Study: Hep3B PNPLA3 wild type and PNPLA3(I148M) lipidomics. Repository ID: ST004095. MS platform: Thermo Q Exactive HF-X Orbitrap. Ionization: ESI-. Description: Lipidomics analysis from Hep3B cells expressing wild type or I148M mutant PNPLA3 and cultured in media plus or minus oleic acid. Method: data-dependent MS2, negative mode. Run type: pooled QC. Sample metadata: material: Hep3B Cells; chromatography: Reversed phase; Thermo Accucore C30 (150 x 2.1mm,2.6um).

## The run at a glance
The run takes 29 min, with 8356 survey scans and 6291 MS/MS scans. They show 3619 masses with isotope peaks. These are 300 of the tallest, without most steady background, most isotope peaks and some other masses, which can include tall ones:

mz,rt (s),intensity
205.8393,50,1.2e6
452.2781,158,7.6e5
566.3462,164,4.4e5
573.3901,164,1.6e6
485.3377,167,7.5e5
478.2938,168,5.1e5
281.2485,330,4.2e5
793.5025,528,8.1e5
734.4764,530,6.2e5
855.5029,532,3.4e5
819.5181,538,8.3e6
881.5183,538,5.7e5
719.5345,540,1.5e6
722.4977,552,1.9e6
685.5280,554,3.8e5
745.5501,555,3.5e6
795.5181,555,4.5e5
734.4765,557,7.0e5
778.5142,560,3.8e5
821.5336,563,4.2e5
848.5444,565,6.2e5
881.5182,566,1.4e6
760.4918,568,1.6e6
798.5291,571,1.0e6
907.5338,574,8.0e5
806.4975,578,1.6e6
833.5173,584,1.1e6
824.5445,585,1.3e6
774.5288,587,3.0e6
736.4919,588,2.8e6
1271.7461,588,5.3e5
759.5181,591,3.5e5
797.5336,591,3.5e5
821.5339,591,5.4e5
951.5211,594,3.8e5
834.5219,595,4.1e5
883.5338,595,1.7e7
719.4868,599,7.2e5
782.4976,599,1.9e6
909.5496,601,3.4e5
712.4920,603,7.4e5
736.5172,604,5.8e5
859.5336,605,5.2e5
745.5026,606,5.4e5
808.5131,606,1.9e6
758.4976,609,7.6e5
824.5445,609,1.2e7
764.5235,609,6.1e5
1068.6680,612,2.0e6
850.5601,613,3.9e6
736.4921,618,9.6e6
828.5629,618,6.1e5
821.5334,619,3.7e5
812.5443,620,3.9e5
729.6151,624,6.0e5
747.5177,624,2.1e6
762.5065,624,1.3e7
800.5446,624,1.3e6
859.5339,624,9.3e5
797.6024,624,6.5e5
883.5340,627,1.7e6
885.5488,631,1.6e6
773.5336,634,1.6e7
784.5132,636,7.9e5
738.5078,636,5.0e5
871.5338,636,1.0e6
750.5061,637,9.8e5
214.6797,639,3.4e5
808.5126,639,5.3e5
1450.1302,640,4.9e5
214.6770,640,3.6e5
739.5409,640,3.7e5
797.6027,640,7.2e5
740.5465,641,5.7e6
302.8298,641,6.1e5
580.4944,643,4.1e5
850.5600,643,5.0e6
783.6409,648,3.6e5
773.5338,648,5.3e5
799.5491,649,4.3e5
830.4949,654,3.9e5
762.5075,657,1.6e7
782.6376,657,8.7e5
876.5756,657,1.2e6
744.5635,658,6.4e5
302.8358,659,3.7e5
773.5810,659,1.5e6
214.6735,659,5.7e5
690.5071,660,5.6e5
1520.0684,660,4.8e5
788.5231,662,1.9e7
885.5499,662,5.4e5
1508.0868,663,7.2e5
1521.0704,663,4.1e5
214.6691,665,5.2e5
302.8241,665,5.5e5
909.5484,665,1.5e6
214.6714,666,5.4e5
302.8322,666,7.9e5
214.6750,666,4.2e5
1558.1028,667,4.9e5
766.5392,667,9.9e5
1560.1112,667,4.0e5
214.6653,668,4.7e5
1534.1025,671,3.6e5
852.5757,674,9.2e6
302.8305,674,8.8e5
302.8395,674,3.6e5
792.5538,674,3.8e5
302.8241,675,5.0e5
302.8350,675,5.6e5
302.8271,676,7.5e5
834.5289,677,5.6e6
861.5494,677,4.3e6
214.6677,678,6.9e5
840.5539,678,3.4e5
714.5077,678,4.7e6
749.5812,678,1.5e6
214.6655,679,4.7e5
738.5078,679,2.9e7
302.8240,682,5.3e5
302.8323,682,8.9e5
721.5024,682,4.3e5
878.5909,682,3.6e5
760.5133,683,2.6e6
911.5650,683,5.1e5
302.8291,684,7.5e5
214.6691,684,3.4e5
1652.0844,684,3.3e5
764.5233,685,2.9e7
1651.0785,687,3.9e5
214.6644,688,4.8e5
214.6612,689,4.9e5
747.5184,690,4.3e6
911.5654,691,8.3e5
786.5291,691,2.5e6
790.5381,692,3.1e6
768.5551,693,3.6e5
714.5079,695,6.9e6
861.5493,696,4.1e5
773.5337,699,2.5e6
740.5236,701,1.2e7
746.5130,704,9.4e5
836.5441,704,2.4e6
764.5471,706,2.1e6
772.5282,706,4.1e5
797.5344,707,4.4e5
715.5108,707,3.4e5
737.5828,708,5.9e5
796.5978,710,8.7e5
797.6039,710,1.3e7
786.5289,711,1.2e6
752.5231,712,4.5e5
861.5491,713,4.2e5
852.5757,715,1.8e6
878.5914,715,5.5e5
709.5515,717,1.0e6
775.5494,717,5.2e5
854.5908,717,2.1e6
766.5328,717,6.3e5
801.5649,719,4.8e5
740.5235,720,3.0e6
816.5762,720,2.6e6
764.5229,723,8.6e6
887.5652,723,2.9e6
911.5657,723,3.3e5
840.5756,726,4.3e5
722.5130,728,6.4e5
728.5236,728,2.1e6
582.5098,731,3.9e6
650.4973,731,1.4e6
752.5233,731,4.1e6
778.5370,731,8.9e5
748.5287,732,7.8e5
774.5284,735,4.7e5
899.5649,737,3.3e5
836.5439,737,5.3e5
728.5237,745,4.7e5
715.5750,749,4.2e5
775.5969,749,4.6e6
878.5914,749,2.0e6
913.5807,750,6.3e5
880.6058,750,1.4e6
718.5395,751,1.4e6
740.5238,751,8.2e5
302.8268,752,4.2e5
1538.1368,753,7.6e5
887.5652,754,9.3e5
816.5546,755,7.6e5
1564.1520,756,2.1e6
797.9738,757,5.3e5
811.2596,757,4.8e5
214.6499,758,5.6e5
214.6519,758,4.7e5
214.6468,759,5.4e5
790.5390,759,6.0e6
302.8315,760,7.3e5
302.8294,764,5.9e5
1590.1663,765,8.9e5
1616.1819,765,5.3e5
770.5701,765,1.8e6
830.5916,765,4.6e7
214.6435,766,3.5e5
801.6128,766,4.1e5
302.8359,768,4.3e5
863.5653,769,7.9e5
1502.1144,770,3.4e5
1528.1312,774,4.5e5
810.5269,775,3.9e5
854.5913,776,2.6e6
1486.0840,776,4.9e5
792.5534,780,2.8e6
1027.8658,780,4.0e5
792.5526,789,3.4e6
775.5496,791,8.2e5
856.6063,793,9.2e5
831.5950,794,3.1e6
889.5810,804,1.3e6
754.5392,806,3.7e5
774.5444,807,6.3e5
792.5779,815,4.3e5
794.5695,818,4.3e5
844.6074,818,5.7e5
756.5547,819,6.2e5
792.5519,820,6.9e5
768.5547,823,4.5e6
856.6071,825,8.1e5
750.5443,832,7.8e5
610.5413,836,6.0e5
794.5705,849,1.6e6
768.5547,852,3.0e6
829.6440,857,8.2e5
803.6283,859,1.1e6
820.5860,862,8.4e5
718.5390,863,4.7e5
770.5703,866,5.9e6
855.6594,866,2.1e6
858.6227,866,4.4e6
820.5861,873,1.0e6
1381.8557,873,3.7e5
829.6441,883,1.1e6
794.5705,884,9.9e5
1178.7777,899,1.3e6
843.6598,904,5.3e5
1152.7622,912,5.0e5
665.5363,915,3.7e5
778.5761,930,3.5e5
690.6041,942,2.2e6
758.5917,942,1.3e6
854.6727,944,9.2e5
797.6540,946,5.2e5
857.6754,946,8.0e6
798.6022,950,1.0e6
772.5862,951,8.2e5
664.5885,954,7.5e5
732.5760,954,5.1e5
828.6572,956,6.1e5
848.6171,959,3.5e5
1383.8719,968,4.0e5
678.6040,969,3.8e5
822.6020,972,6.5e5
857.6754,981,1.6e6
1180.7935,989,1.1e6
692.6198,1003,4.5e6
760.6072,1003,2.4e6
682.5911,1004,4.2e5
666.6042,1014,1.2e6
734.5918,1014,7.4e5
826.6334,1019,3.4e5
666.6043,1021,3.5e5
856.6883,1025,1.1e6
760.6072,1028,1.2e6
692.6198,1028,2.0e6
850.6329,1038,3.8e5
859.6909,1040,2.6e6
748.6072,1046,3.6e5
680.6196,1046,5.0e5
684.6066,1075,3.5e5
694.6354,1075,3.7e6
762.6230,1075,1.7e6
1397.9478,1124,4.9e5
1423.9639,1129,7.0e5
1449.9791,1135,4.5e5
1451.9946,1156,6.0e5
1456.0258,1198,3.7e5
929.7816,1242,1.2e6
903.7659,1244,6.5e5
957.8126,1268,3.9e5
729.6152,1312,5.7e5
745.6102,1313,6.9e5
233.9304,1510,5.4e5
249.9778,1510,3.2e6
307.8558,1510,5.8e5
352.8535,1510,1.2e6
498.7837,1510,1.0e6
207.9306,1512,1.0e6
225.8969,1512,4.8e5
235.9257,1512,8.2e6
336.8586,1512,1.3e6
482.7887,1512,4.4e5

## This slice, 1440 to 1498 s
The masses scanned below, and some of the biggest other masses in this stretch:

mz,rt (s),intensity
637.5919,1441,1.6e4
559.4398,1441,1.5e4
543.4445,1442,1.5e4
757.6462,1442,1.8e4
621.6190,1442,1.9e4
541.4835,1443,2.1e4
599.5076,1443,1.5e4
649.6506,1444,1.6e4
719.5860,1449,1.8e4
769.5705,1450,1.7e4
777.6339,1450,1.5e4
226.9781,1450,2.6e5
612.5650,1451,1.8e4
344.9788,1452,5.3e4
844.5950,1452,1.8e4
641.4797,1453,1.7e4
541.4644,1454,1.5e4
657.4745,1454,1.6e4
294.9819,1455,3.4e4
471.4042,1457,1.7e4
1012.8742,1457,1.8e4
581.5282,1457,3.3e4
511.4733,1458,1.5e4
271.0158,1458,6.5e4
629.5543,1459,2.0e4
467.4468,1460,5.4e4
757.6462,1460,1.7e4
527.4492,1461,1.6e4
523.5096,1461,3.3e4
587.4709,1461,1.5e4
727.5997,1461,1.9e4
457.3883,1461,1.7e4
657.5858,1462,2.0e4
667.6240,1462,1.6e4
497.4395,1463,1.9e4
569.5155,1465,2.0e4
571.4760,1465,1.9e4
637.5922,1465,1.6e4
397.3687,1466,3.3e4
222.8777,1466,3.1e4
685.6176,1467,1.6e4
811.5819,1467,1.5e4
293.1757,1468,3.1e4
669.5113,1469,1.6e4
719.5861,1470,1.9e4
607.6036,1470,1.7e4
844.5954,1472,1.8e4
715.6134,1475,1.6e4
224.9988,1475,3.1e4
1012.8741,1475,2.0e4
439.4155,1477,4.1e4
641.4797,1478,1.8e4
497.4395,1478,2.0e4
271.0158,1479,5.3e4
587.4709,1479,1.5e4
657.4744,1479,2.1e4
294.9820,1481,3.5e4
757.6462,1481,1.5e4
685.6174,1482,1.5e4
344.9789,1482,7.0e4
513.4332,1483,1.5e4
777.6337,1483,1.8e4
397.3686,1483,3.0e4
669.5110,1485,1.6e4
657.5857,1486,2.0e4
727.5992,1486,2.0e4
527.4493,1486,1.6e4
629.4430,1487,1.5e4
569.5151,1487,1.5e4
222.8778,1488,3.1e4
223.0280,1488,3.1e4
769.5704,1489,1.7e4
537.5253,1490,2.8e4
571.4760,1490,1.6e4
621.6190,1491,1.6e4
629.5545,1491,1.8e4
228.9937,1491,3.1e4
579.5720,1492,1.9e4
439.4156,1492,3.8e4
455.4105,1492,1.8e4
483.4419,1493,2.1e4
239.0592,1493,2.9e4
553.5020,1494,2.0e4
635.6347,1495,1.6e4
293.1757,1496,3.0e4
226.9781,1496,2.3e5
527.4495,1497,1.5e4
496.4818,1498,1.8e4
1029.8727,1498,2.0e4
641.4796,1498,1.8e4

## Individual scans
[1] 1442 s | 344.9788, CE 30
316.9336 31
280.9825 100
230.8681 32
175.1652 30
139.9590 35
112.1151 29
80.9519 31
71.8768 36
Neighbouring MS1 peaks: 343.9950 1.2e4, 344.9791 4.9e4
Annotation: Reads as inorganic or metal-containing ion.

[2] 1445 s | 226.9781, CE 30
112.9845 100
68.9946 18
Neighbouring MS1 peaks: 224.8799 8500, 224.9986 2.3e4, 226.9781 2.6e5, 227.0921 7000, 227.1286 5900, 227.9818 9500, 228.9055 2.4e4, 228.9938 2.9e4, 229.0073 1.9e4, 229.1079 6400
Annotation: Reads as inorganic or metal-containing ion. A better scan would help confirm this.

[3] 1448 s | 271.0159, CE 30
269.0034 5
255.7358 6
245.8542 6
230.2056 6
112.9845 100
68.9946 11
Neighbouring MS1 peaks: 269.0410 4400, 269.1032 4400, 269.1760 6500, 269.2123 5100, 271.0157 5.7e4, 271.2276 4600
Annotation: Reads as inorganic or metal-containing ion.

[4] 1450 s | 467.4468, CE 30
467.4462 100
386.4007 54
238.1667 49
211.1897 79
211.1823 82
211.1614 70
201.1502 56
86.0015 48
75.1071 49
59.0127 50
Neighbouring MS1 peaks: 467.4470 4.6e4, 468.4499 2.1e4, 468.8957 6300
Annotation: Ion formula probably C30H59O3-. Much of the strong signal is not assigned to this ion.

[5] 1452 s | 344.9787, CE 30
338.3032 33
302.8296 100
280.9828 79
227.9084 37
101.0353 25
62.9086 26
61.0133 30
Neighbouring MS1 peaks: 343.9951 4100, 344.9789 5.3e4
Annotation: Reads as inorganic or metal-containing ion.

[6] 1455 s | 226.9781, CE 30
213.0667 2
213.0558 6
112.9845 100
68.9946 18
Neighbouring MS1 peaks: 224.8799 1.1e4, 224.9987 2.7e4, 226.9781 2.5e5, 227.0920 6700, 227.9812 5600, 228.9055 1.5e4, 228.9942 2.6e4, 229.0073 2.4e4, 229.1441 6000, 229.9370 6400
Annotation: Reads as inorganic or metal-containing ion.

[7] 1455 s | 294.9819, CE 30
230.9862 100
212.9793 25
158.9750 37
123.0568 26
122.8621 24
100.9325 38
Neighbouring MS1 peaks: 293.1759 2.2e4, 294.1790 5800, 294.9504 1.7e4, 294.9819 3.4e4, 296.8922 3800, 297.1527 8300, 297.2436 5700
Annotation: Reads as inorganic or metal-containing ion.

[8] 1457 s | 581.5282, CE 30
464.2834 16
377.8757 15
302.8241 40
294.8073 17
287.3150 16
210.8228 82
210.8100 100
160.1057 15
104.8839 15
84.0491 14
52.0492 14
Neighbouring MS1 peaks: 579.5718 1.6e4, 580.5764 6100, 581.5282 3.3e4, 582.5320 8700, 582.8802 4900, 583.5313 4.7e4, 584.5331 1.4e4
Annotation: Reads as inorganic or metal-containing ion.

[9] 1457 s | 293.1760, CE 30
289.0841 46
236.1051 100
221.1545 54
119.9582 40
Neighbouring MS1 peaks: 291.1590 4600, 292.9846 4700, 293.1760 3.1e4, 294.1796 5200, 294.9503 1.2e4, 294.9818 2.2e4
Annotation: The ion is C17H25O4-.
Annotated peaks: m/z 221.1545 C14H21O2- loss of C3H4O2 | m/z 236.1051 C13H16O4-•

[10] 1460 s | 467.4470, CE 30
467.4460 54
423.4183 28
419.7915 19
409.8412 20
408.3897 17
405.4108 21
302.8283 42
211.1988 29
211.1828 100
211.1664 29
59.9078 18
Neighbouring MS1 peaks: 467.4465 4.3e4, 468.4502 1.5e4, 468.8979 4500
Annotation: Ion formula probably C30H59O3-. Much of the strong signal is not assigned to this ion.

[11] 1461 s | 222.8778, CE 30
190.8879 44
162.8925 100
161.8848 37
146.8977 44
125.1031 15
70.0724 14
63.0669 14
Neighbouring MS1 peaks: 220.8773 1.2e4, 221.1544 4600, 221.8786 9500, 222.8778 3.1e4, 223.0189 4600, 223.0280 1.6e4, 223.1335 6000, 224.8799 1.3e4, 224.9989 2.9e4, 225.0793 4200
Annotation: Reads as inorganic or metal-containing ion.

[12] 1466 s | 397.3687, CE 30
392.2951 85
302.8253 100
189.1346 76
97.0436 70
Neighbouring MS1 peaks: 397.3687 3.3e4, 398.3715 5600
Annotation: Ion formula probably C25H49O3-. A better scan would help confirm this. Much of the strong signal is not assigned to this ion.

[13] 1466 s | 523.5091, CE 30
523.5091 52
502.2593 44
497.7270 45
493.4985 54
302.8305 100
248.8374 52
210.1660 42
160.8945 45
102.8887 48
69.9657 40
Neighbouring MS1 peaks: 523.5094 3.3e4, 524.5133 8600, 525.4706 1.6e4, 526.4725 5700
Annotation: Reads as inorganic or metal-containing ion.

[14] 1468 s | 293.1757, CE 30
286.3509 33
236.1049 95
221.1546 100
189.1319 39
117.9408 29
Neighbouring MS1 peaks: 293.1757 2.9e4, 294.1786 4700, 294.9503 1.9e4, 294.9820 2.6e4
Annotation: The ion is C17H25O4-.
Annotated peaks: m/z 221.1546 C14H21O2- loss of C3H4O2 | m/z 236.1049 C13H16O4-•

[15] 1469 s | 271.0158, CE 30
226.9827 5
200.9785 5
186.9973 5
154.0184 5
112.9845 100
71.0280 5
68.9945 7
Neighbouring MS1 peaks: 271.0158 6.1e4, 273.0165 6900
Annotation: Reads as inorganic or metal-containing ion.

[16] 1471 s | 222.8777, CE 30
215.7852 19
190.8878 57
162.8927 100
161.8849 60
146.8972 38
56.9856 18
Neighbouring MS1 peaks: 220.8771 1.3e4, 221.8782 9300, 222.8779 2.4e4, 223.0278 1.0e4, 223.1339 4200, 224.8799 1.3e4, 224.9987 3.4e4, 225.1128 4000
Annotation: Reads as inorganic or metal-containing ion.

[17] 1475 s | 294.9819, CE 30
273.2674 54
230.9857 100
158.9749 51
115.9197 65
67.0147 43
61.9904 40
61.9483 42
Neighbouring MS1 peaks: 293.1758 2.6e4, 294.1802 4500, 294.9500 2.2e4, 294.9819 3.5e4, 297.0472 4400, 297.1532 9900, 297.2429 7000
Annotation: Reads as inorganic or metal-containing ion.

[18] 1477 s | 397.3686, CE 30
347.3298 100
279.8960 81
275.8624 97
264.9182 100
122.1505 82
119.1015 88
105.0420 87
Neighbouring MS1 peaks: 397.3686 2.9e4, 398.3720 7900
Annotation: Ion formula probably C25H49O3-. Much of the strong signal is not assigned to this ion.

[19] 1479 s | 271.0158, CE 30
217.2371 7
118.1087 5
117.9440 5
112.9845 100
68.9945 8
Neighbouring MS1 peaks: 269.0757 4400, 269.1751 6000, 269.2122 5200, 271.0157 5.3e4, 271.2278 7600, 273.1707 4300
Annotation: Reads as inorganic or metal-containing ion.

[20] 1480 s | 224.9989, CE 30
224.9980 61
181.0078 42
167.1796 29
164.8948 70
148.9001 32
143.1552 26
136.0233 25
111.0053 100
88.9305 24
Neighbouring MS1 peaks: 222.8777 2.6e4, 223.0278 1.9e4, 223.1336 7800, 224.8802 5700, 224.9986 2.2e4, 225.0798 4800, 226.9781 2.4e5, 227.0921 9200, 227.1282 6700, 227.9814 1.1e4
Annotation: Mass differences fit CO2 to 181.0078.

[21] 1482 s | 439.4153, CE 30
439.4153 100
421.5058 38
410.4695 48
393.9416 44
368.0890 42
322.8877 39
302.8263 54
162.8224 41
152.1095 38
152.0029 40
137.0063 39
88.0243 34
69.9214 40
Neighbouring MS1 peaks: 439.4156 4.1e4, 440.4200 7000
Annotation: Ion formula probably C28H55O3-. A better scan would help confirm this. Much of the strong signal is not assigned to this ion.

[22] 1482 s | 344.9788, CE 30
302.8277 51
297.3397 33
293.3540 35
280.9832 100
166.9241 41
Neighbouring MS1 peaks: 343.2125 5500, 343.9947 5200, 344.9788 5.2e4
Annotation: Reads as inorganic or metal-containing ion.

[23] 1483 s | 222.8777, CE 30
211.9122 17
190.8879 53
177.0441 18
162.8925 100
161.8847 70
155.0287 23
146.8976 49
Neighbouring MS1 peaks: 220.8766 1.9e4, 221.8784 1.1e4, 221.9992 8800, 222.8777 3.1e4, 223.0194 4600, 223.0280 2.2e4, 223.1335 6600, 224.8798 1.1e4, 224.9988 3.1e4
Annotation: Reads as inorganic or metal-containing ion. The spectrum may be mixed.

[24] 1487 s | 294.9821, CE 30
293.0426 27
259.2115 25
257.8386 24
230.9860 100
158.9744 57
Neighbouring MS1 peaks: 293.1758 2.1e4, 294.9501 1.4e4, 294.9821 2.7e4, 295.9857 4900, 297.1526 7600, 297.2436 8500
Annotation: Reads as inorganic or metal-containing ion.

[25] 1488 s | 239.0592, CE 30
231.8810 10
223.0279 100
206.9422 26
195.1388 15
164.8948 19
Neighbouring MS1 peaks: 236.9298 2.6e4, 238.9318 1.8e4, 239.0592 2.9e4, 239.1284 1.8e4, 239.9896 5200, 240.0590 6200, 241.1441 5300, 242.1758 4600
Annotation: Ranked ion formulas (unconfirmed): C8H15O6S- 0.14. The spectrum may be mixed.

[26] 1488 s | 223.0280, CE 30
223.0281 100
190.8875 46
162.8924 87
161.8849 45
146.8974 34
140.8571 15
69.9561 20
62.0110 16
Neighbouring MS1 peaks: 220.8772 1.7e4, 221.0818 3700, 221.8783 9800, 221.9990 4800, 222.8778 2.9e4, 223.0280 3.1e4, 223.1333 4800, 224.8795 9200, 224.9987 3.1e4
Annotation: Reads as inorganic or metal-containing ion. The spectrum may be mixed.

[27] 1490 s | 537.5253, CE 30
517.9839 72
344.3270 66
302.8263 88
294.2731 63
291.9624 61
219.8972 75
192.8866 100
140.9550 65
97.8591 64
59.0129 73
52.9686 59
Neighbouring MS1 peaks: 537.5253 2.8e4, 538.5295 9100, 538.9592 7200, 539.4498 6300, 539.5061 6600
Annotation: Reads as inorganic or metal-containing ion.

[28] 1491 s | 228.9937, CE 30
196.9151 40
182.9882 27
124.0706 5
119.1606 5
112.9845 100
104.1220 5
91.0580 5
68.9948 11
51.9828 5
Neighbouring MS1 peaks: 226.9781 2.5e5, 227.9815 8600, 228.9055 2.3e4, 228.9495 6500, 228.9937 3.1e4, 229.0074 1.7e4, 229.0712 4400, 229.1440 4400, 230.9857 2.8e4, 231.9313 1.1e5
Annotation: The ion is C4H3F6O4-.
Annotated peaks: m/z 68.9948 CF3- loss of C3H3F3O4 | m/z 112.9845 C2F3O2- loss of C2H3F3O2 | m/z 182.9882 C3HF6O2- loss of CH2O2

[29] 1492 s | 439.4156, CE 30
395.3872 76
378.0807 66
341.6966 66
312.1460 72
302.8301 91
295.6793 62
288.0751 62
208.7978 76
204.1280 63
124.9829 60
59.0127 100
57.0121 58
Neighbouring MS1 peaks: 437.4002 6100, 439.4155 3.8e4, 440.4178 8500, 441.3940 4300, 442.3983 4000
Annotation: Ion formula probably C28H55O3-. Much of the strong signal is not assigned to this ion.

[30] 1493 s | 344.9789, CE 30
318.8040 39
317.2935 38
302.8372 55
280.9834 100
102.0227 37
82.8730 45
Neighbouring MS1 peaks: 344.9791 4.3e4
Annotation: Reads as inorganic or metal-containing ion.

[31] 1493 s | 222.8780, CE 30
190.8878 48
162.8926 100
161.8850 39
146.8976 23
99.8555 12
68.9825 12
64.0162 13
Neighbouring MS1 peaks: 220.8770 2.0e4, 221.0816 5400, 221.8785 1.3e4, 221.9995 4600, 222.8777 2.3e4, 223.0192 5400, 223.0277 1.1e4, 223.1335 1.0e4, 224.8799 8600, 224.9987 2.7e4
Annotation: Reads as inorganic or metal-containing ion. The spectrum may be mixed.

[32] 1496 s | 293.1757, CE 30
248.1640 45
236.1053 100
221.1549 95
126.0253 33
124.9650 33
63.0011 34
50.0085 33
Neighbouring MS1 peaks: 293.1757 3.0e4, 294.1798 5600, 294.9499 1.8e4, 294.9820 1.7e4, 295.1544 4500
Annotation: The ion is C17H25O4-.
Annotated peaks: m/z 221.1549 C14H21O2- loss of C3H4O2 | m/z 236.1053 C13H16O4-•

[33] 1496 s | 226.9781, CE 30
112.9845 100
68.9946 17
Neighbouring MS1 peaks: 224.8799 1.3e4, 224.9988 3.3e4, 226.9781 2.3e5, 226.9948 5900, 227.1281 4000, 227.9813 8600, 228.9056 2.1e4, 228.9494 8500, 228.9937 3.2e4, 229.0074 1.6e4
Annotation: Ion formula probably C4HF6O4-.
Annotated peaks: m/z 112.9845 C2F3O2- loss of C2HF3O2

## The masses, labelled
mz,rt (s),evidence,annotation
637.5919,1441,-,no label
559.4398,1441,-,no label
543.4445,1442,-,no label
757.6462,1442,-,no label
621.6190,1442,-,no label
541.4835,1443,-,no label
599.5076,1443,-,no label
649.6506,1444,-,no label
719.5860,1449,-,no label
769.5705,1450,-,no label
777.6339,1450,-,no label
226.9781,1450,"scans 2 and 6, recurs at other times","probably an inorganic or metal-containing ion (perhaps background, or a peak's tail)"
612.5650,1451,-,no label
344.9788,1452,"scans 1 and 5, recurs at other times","probably an inorganic or metal-containing ion (perhaps background, or a peak's tail)"
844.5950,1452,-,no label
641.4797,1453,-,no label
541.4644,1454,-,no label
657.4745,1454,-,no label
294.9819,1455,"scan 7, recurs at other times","probably an inorganic or metal-containing ion (perhaps background, or a peak's tail)"
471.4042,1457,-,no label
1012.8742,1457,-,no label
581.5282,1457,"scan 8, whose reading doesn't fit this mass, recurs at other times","no label (perhaps background, or a peak's tail)"
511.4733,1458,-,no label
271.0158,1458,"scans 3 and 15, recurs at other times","probably an inorganic or metal-containing ion (perhaps background, or a peak's tail)"
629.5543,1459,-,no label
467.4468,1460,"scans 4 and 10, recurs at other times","tentatively C30H59O3- (the spectrum may be mixed) (perhaps background, or a peak's tail)"
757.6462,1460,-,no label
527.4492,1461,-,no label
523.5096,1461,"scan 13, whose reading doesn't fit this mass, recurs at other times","no label (perhaps background, or a peak's tail)"
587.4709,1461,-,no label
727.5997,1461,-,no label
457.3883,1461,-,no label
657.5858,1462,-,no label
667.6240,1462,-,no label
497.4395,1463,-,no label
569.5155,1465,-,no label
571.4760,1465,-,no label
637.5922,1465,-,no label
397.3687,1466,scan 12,tentatively C25H49O3- (the spectrum may be mixed)
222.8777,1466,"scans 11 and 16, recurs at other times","probably an inorganic or metal-containing ion (perhaps background, or a peak's tail)"
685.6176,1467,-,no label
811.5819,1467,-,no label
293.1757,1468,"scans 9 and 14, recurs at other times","C17H25O4- (perhaps background, or a peak's tail)"
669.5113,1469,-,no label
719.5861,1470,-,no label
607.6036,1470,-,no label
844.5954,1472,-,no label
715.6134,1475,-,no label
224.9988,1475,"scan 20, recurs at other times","no label (perhaps background, or a peak's tail)"
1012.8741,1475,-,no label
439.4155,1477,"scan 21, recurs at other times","tentatively C28H55O3- (the spectrum may be mixed) (perhaps background, or a peak's tail)"
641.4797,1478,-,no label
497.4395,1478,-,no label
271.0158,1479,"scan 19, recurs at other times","probably an inorganic or metal-containing ion (perhaps background, or a peak's tail)"
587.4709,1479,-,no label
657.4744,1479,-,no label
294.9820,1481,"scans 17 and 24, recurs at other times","probably an inorganic or metal-containing ion (perhaps background, or a peak's tail)"
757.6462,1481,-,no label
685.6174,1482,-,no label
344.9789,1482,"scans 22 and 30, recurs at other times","probably an inorganic or metal-containing ion (perhaps background, or a peak's tail)"
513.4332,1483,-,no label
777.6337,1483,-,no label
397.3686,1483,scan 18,tentatively C25H49O3- (the spectrum may be mixed)
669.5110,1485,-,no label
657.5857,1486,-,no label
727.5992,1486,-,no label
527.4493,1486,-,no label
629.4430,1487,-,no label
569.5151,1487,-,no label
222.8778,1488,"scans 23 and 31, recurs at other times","probably an inorganic or metal-containing ion (perhaps background, or a peak's tail)"
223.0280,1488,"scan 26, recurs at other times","probably an inorganic or metal-containing ion (perhaps background, or a peak's tail)"
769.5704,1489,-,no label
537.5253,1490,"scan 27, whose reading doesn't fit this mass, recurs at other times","no label (perhaps background, or a peak's tail)"
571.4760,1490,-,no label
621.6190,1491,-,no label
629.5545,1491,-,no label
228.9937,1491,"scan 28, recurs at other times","C4H3F6O4- (perhaps background, or a peak's tail)"
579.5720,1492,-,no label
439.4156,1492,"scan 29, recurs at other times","tentatively C28H55O3- (the spectrum may be mixed) (perhaps background, or a peak's tail)"
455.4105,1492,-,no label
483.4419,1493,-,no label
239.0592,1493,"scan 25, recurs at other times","no label (perhaps background, or a peak's tail)"
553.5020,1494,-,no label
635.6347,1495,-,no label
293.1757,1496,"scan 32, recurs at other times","C17H25O4- (perhaps background, or a peak's tail)"
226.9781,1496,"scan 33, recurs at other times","tentatively C4HF6O4- (perhaps background, or a peak's tail)"
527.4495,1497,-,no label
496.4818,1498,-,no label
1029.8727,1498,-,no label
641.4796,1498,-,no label